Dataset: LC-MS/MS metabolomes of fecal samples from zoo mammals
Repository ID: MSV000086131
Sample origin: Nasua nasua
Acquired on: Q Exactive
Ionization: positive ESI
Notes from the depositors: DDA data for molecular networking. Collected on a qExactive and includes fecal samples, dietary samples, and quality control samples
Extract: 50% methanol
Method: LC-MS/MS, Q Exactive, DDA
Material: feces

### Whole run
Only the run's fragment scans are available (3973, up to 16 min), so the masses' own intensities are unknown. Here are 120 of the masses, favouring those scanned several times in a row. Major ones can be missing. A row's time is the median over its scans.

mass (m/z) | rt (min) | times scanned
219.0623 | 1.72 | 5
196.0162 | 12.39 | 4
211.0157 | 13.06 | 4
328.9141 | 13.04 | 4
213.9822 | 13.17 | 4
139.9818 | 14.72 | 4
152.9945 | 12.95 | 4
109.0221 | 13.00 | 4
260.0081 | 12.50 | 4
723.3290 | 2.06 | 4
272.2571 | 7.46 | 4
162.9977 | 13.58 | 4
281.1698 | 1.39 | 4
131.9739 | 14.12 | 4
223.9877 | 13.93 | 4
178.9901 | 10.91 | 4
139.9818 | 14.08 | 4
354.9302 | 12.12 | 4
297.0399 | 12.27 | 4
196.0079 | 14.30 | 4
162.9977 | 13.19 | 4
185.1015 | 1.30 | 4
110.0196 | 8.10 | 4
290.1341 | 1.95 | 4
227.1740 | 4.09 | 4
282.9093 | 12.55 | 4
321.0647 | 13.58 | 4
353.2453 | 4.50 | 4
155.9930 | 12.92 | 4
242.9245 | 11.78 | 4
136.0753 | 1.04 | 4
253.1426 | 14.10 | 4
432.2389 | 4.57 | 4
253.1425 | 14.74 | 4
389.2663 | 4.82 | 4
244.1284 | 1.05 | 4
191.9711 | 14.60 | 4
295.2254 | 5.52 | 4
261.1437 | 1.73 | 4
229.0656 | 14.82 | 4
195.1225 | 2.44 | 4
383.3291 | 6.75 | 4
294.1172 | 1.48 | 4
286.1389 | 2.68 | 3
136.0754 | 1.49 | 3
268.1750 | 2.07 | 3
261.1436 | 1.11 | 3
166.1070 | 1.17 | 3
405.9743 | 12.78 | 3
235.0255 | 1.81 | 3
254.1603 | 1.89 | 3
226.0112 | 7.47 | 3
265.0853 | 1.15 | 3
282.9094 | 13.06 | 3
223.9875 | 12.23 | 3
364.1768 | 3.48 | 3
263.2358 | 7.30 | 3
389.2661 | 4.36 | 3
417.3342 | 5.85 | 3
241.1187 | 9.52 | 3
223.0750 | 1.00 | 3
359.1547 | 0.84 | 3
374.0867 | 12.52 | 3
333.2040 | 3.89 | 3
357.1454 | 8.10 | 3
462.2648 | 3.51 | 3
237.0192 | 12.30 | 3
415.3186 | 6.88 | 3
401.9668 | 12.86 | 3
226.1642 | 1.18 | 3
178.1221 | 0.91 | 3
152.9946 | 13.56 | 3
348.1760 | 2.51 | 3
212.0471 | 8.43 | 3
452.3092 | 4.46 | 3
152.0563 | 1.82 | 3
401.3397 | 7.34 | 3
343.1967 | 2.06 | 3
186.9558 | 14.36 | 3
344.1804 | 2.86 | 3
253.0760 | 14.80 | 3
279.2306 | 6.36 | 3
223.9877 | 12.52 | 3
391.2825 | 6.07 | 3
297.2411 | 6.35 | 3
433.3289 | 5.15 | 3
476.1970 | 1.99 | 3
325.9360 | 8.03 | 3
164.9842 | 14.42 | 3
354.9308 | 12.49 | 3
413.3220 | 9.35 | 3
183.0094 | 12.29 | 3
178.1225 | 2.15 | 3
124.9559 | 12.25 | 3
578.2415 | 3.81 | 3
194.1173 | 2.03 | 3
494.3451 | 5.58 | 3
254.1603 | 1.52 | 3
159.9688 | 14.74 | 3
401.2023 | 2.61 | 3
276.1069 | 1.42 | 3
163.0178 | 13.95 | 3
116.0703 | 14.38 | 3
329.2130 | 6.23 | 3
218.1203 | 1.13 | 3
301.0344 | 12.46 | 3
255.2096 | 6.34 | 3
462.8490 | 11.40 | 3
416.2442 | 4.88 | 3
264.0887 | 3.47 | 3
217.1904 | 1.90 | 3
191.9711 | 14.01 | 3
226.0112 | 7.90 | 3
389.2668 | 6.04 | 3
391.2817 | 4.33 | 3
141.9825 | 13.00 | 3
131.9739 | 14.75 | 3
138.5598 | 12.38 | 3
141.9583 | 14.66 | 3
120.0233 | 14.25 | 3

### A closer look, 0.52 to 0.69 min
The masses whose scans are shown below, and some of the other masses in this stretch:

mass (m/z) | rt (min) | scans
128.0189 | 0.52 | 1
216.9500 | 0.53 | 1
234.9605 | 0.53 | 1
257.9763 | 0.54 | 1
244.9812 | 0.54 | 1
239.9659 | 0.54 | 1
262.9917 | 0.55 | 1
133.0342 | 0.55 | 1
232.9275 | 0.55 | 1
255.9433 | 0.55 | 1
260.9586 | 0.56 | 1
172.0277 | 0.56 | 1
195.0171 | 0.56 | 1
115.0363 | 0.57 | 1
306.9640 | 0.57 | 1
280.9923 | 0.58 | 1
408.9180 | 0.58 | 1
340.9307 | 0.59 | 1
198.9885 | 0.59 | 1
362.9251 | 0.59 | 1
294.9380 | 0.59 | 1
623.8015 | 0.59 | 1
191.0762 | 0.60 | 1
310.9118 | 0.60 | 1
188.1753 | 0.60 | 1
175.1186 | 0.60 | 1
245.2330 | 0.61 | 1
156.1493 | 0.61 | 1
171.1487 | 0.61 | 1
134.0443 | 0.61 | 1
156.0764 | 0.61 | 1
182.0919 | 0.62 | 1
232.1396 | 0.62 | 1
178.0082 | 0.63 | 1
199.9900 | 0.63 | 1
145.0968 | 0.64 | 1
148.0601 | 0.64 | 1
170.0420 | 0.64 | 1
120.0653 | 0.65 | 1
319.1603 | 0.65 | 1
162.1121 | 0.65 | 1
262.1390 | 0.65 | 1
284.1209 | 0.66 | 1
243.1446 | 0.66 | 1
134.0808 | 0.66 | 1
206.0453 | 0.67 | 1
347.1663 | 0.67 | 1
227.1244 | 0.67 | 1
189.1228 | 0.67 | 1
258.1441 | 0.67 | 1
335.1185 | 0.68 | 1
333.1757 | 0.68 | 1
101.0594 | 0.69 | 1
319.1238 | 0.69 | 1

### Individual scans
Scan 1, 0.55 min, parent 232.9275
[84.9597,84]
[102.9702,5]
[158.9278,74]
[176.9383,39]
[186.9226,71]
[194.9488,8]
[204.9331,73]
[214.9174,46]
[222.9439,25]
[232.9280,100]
Reads as inorganic or metal-containing ion.

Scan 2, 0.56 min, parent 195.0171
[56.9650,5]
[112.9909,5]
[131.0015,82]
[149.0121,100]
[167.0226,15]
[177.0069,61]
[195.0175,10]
Reads as metal adduct ion.

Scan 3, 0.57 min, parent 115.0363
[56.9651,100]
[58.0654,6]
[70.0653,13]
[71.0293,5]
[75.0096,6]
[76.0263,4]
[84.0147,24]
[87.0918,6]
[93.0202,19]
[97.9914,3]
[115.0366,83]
Unassigned.

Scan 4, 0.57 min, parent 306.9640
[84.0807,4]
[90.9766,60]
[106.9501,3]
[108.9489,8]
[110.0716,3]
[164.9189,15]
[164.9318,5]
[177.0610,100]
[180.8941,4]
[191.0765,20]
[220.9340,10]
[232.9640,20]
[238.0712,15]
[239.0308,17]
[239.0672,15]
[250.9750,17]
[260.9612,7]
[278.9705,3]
Reads as inorganic or metal-containing ion. This scan alone may not settle the call.

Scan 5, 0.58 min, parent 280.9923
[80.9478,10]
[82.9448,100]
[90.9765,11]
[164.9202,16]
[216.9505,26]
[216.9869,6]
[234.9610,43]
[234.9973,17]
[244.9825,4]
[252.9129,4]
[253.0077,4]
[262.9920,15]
Reads as inorganic or metal-containing ion.

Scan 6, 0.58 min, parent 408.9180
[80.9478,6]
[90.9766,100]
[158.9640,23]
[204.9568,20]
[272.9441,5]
Reads as inorganic or metal-containing ion.

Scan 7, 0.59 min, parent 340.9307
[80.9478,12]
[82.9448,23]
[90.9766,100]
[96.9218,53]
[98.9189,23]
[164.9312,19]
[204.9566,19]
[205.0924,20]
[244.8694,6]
Reads as inorganic or metal-containing ion.

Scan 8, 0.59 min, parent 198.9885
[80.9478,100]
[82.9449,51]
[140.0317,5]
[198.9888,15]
Reads as inorganic or metal-containing ion.

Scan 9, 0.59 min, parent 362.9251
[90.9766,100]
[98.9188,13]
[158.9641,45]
Reads as salt cluster ion.

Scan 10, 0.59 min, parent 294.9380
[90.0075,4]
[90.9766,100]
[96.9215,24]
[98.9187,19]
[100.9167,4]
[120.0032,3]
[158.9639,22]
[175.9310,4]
Reads as salt cluster ion.

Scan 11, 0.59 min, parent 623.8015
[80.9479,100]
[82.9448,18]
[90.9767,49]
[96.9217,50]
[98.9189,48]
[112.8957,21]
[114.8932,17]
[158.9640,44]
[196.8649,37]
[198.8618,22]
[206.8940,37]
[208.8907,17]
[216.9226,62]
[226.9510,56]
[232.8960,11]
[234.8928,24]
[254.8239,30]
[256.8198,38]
Reads as inorganic or metal-containing ion.

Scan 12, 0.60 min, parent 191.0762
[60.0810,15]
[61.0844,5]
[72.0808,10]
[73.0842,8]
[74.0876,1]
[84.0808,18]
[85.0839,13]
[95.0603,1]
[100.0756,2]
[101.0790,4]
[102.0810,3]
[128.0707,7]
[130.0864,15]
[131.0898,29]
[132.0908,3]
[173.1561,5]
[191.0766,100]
Unassigned.

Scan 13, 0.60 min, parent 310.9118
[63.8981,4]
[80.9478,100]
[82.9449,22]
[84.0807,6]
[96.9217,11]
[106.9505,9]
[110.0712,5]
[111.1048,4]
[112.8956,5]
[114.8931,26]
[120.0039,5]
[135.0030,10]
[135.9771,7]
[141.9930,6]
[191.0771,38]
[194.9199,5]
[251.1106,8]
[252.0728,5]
Reads as inorganic or metal-containing ion.

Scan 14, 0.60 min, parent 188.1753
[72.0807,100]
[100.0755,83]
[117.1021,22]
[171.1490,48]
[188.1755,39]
Tentatively N1-Acetylspermidine, CC(=O)NCCCNCCCCN (C9H21N3O, [M+H]+).
Possible structures for C9H21N3O [M+H]+ (probability): N1-Acetylspermidine, CC(=O)NCCCNCCCCN: 52%; N8-Acetylspermidine, CC(=O)NCCCCNCCCN: 6%; not listed: 42%
Peak assignments: 188.1755 C9H22N3O+ (precursor); 171.1490 C9H19N2O+ loss of NH3; 117.1021 C5H13N2O+ loss of C4H9N; 100.0755 C5H10NO+ loss of C4H12N2; 72.0807 C4H10N+ loss of C5H12N2O

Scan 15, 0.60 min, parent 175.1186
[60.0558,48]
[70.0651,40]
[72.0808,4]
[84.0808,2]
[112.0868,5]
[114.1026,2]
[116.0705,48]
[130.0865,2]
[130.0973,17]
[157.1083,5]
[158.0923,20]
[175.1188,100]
[M+H]+, C6H14N4O2, OC(=O)C(N)CCCNC(=N)N, Arginine [level 2] Isomers are not excluded.
Peak assignments: 175.1188 C6H15N4O2+ (precursor); 158.0923 C6H12N3O2+ loss of NH3; 157.1083 C6H13N4O+ loss of H2O; 130.0973 C5H12N3O+ loss of CH3NO; 116.0705 C5H10NO2+ loss of CH5N3; 114.1026 C5H12N3+ loss of CH3NO2; 112.0868 C5H10N3+ loss of CH5NO2; 72.0808 C4H10N+ loss of C2H5N3O2; 70.0651 C4H8N+ loss of C2H7N3O2

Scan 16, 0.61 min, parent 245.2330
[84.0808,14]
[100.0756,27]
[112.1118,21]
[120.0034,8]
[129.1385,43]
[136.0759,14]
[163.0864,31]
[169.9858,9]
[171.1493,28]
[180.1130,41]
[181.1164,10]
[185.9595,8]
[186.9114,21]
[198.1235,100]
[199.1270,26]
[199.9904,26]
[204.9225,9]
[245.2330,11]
Best ion formula, uncertain: C12H29N4O+. Some main peaks are unassigned, so the spectrum may be mixed.

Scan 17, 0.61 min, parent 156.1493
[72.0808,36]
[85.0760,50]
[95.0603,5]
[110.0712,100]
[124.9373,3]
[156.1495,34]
Best ion formula, uncertain: C8H18N3+.

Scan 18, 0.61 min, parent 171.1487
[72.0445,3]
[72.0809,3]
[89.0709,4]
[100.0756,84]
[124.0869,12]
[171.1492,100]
Comes out with scan 14, and together they fit one molecule, C9H21N3O, as [M+H]+ there and [M+H-NH3]+ here. So this ion is probably C9H19N2O+.
Peak assignments: 171.1492 C9H19N2O+ (precursor); 100.0756 C5H10NO+ loss of C4H9N; 89.0709 C3H9N2O+ loss of C6H10

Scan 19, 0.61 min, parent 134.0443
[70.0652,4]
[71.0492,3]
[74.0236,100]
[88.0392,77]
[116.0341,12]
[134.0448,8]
C4H7NO4, seen as [M+H]+; assigned to Aspartic acid, NC(CC(=O)O)C(=O)O.
Possible structures for C4H7NO4 [M+H]+ (probability): Aspartic acid, NC(CC(=O)O)C(=O)O: 97%; not listed: 3%
Peak assignments: 134.0448 C4H8NO4+ (precursor); 116.0341 C4H6NO3+ loss of H2O; 88.0392 C3H6NO2+ loss of CH2O2; 74.0236 C2H4NO2+ loss of C2H4O2

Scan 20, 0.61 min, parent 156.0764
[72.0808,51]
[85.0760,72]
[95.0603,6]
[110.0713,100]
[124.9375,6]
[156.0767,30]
[M+H]+ of C6H9N3O2, probably histidine, NC(Cc1c[nH]cn1)C(=O)O.
Possible structures for C6H9N3O2 [M+H]+ (probability): histidine, NC(Cc1c[nH]cn1)C(=O)O: 86%; not listed: 14%
Peak assignments: 156.0767 C6H10N3O2+ (precursor); 110.0713 C5H8N3+ histidine immonium; 95.0603 C5H7N2+ loss of CH3NO2; 85.0760 C4H9N2+ loss of C2HNO2; 72.0808 C4H10N+ loss of C2N2O2

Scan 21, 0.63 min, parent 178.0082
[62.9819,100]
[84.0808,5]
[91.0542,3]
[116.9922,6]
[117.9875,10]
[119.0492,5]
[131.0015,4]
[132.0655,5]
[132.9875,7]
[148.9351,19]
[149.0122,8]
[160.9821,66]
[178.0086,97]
Appears at about the same time as scan 19, and together they fit one molecule, C4H7NO4, as [M+H]+ there and [M+2Na-H]+ here. Going by this scan only: Reads as inorganic or metal-containing ion.

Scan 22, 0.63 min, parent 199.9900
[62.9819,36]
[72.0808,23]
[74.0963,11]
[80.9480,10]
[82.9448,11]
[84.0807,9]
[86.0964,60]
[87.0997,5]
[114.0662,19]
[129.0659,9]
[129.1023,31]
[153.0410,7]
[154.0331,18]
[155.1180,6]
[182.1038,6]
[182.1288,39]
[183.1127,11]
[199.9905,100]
No confident match or formula.

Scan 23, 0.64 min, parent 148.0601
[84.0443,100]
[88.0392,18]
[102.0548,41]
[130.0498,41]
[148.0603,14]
Putatively glutamic acid (C5H9NO4, [M+H]+): NC(CCC(=O)O)C(=O)O.
Peak assignments: 148.0603 C5H10NO4+ (precursor); 130.0498 C5H8NO3+ loss of H2O; 102.0548 C4H8NO2+ loss of CH2O2; 84.0443 C4H6NO+ loss of CH2O2 + H2O

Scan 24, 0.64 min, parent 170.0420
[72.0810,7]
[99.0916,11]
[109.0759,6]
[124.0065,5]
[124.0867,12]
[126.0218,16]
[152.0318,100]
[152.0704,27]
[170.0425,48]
Appears at about the same time as scan 23, and together they fit one molecule, C5H9NO4, as [M+H]+ there and [M+Na]+ here. [M+Na]+ of C5H9NO4, probably glutamic acid, NC(CCC(=O)O)C(=O)O. Likely class: Carboxylic acids and derivatives.
Possible structures for C5H9NO4 [M+Na]+ (probability): glutamic acid, NC(CCC(=O)O)C(=O)O: 88%; not listed: 12%
Peak assignments: 170.0425 C5H9NNaO4+ (precursor); 152.0318 C5H7NNaO3+ loss of H2O

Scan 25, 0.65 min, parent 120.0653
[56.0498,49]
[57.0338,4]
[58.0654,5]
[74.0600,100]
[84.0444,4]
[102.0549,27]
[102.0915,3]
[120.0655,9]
Likely formula C4H9NO3 ([M+H]+, ion C4H10NO3+). Likely class: Carboxylic acids and derivatives.
Possible structures for C4H9NO3 [M+H]+ (probability): threonine, CC(O)C(N)C(=O)O: 16%; not listed: 84%
Peak assignments: 120.0655 C4H10NO3+ (precursor); 102.0549 C4H8NO2+ loss of H2O; 84.0444 C4H6NO+ loss of 2 H2O; 74.0600 C3H8NO+ loss of CH2O2; 58.0654 C3H8N+ loss of CH2O3; 56.0498 C3H6N+ loss of CH2O2 + H2O

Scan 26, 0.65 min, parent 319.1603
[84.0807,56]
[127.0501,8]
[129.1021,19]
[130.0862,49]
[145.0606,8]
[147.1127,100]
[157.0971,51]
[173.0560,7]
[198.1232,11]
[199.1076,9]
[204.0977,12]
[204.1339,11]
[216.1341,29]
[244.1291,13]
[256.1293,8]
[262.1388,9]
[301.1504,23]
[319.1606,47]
Likely formula C12H22N4O6 ([M+H]+, ion C12H23N4O6+). Likely class: Carboxylic acids and derivatives.
Peak assignments: 319.1606 C12H23N4O6+ (precursor); 301.1504 C12H21N4O5+ loss of H2O; 262.1388 C10H20N3O5+ loss of C2H3NO; 256.1293 C11H18N3O4+ loss of CH5NO2; 244.1291 C10H18N3O4+ loss of C2H5NO2; 216.1341 C9H18N3O3+ loss of C3H5NO3; 204.1339 C8H18N3O3+ loss of C4H5NO3; 204.0977 C7H14N3O4+ loss of C5H9NO2; 199.1076 C9H15N2O3+ loss of C3H8N2O3; 198.1232 C9H16N3O2+ loss of C3H7NO4; 173.0560 C6H9N2O4+ loss of C6H14N2O2; 157.0971 C7H13N2O2+ loss of C5H10N2O4; 147.1127 C6H15N2O2+ loss of C6H8N2O4; 145.0606 C5H9N2O3+ loss of C7H14N2O3; 130.0862 C6H12NO2+ loss of C6H11N3O4; 129.1021 C6H13N2O+ loss of C6H10N2O5; 127.0501 C5H7N2O2+ loss of C7H16N2O4; 84.0807 C5H10N+

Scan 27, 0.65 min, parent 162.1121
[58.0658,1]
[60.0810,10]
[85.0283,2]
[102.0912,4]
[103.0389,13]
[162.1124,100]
The ion is C7H16NO3+.
Peak assignments: 162.1124 C7H16NO3+ (precursor); 103.0389 C4H7O3+ loss of C3H9N; 102.0912 C5H12NO+ loss of C2H4O2; 85.0283 C4H5O2+; 60.0810 C3H10N+ loss of C4H6O3; 58.0658 C3H8N+ loss of C4H8O3

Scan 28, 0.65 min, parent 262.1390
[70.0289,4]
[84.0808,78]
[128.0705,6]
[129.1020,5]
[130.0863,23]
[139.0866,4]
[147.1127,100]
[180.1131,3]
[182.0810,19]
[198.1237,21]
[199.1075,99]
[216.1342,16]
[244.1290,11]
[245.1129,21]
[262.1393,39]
The ion is C10H20N3O5+. This ion alone may not settle the call.
Peak assignments: 262.1393 C10H20N3O5+ (precursor); 245.1129 C10H17N2O5+ loss of NH3; 244.1290 C10H18N3O4+ loss of H2O; 216.1342 C9H18N3O3+ loss of CH2O2; 199.1075 C9H15N2O3+ loss of CH5NO2; 198.1237 C9H16N3O2+ loss of CH2O2 + H2O; 182.0810 C9H12NO3+; 147.1127 C6H15N2O2+ loss of C4H5NO3; 139.0866 C7H11N2O+ loss of C3H9NO4; 130.0863 C6H12NO2+ loss of C4H8N2O3; 129.1020 C6H13N2O+ loss of C4H7NO4; 128.0705 C6H10NO2+ loss of C4H10N2O3; 84.0808 C5H10N+ loss of C5H10N2O5

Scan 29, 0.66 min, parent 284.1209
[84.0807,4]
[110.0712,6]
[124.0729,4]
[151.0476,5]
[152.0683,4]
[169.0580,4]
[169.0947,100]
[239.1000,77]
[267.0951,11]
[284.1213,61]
Tentatively NC(CCCCNC(=O)C(N)CC(=O)O)C(=O)O or a related isomer (C10H19N3O5, [M+Na]+).
Possible structures for C10H19N3O5 [M+Na]+ (probability): NC(CCCCNC(=O)C(N)CC(=O)O)C(=O)O: 31%; N6-beta-Aspartyllysine, NC(CCCCNC(=O)CC(N)C(=O)O)C(=O)O: 13%; not listed: 56%
Peak assignments: 284.1213 C10H19N3NaO5+ (precursor); 267.0951 C10H16N2NaO5+ loss of NH3; 239.1000 C9H16N2NaO4+ loss of CH3NO; 169.0947 C6H14N2NaO2+ loss of C4H5NO3; 169.0580 C5H10N2NaO3+ loss of C5H9NO2; 152.0683 C6H11NNaO2+ loss of C4H8N2O3; 151.0476 C5H8N2NaO2+ loss of C5H11NO3; 110.0712 C5H8N3+ loss of C5H11NaO5

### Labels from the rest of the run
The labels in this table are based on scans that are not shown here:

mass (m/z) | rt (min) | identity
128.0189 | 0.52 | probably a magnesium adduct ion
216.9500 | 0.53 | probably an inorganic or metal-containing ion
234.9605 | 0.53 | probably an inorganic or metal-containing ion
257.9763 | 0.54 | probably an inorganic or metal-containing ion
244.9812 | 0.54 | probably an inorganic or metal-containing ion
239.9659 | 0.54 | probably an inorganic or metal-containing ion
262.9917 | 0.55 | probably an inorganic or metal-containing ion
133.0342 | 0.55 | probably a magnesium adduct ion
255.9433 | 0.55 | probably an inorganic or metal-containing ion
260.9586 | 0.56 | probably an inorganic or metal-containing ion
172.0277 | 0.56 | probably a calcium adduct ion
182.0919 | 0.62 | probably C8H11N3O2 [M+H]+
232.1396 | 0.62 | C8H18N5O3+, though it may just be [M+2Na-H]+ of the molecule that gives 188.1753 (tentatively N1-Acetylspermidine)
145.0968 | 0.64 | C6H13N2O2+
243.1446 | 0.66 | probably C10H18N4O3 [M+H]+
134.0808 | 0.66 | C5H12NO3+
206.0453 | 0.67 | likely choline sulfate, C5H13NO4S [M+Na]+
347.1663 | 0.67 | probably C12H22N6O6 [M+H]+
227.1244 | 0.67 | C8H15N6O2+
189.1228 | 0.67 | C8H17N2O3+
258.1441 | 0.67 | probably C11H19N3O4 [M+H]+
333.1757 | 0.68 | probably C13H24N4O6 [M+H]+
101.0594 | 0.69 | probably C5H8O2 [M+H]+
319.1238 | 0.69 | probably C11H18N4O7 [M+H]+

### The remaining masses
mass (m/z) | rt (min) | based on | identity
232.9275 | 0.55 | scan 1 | probably an inorganic or metal-containing ion
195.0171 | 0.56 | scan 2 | probably a metal adduct ion
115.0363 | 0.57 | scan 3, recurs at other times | unlabelled (perhaps background, or a peak's tail)
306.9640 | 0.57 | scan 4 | probably an inorganic or metal-containing ion
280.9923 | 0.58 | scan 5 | probably an inorganic or metal-containing ion
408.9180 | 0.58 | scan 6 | probably an inorganic or metal-containing ion
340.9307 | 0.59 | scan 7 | probably an inorganic or metal-containing ion
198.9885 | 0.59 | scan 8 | probably an inorganic or metal-containing ion
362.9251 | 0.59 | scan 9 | probably a salt cluster ion
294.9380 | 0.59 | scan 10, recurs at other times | probably a salt cluster ion (perhaps background, or a peak's tail)
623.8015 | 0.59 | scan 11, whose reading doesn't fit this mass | unlabelled
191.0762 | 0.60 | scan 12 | unlabelled
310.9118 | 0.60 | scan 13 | probably an inorganic or metal-containing ion
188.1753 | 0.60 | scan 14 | tentatively N1-Acetylspermidine, C9H21N3O [M+H]+
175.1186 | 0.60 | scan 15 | putatively Arginine, C6H14N4O2 [M+H]+
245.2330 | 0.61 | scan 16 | tentatively C12H29N4O+ (the spectrum may be mixed)
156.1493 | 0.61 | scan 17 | tentatively C8H18N3+
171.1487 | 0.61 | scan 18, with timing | probably [M+H-NH3]+ of the molecule that gives 188.1753 (tentatively N1-Acetylspermidine)
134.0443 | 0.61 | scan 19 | Aspartic acid, C4H7NO4 [M+H]+
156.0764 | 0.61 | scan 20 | likely histidine, C6H9N3O2 [M+H]+
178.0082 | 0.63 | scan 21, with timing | probably [M+2Na-H]+ of the molecule that gives 134.0443 (Aspartic acid)
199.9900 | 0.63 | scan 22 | unlabelled
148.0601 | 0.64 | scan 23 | putatively glutamic acid, C5H9NO4 [M+H]+
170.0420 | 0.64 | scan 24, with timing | probably [M+Na]+ of the molecule that gives 148.0601 (putatively glutamic acid)
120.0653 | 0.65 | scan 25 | probably C4H9NO3 [M+H]+
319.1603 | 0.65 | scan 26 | probably C12H22N4O6 [M+H]+
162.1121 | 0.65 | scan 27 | C7H16NO3+
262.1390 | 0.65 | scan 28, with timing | probably [M+H]+ of the molecule that gives 284.1209 (tentatively NC(CCCCNC(=O)C(N)CC(=O)O)C(=O)O or an isomer)
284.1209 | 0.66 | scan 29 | tentatively NC(CCCCNC(=O)C(N)CC(=O)O)C(=O)O or an isomer, C10H19N3O5 [M+Na]+
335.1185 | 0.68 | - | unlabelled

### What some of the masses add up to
- At 0.60 min, 2 masses probably come from one molecule, tentatively N1-Acetylspermidine (C9H21N3O): 188.1753 [M+H]+ and 171.1487 [M+H-NH3]+.
- At 0.61 min, 2 masses probably come from one molecule, Aspartic acid (C4H7NO4): 134.0443 [M+H]+ and 178.0082 [M+2Na-H]+.
- At 0.64 min, 2 masses probably come from one molecule, putatively glutamic acid (C5H9NO4): 148.0601 [M+H]+ and 170.0420 [M+Na]+.
- At 0.66 min, 2 masses probably come from one molecule, tentatively NC(CCCCNC(=O)C(N)CC(=O)O)C(=O)O or an isomer (C10H19N3O5): 284.1209 [M+Na]+ and 262.1390 [M+H]+.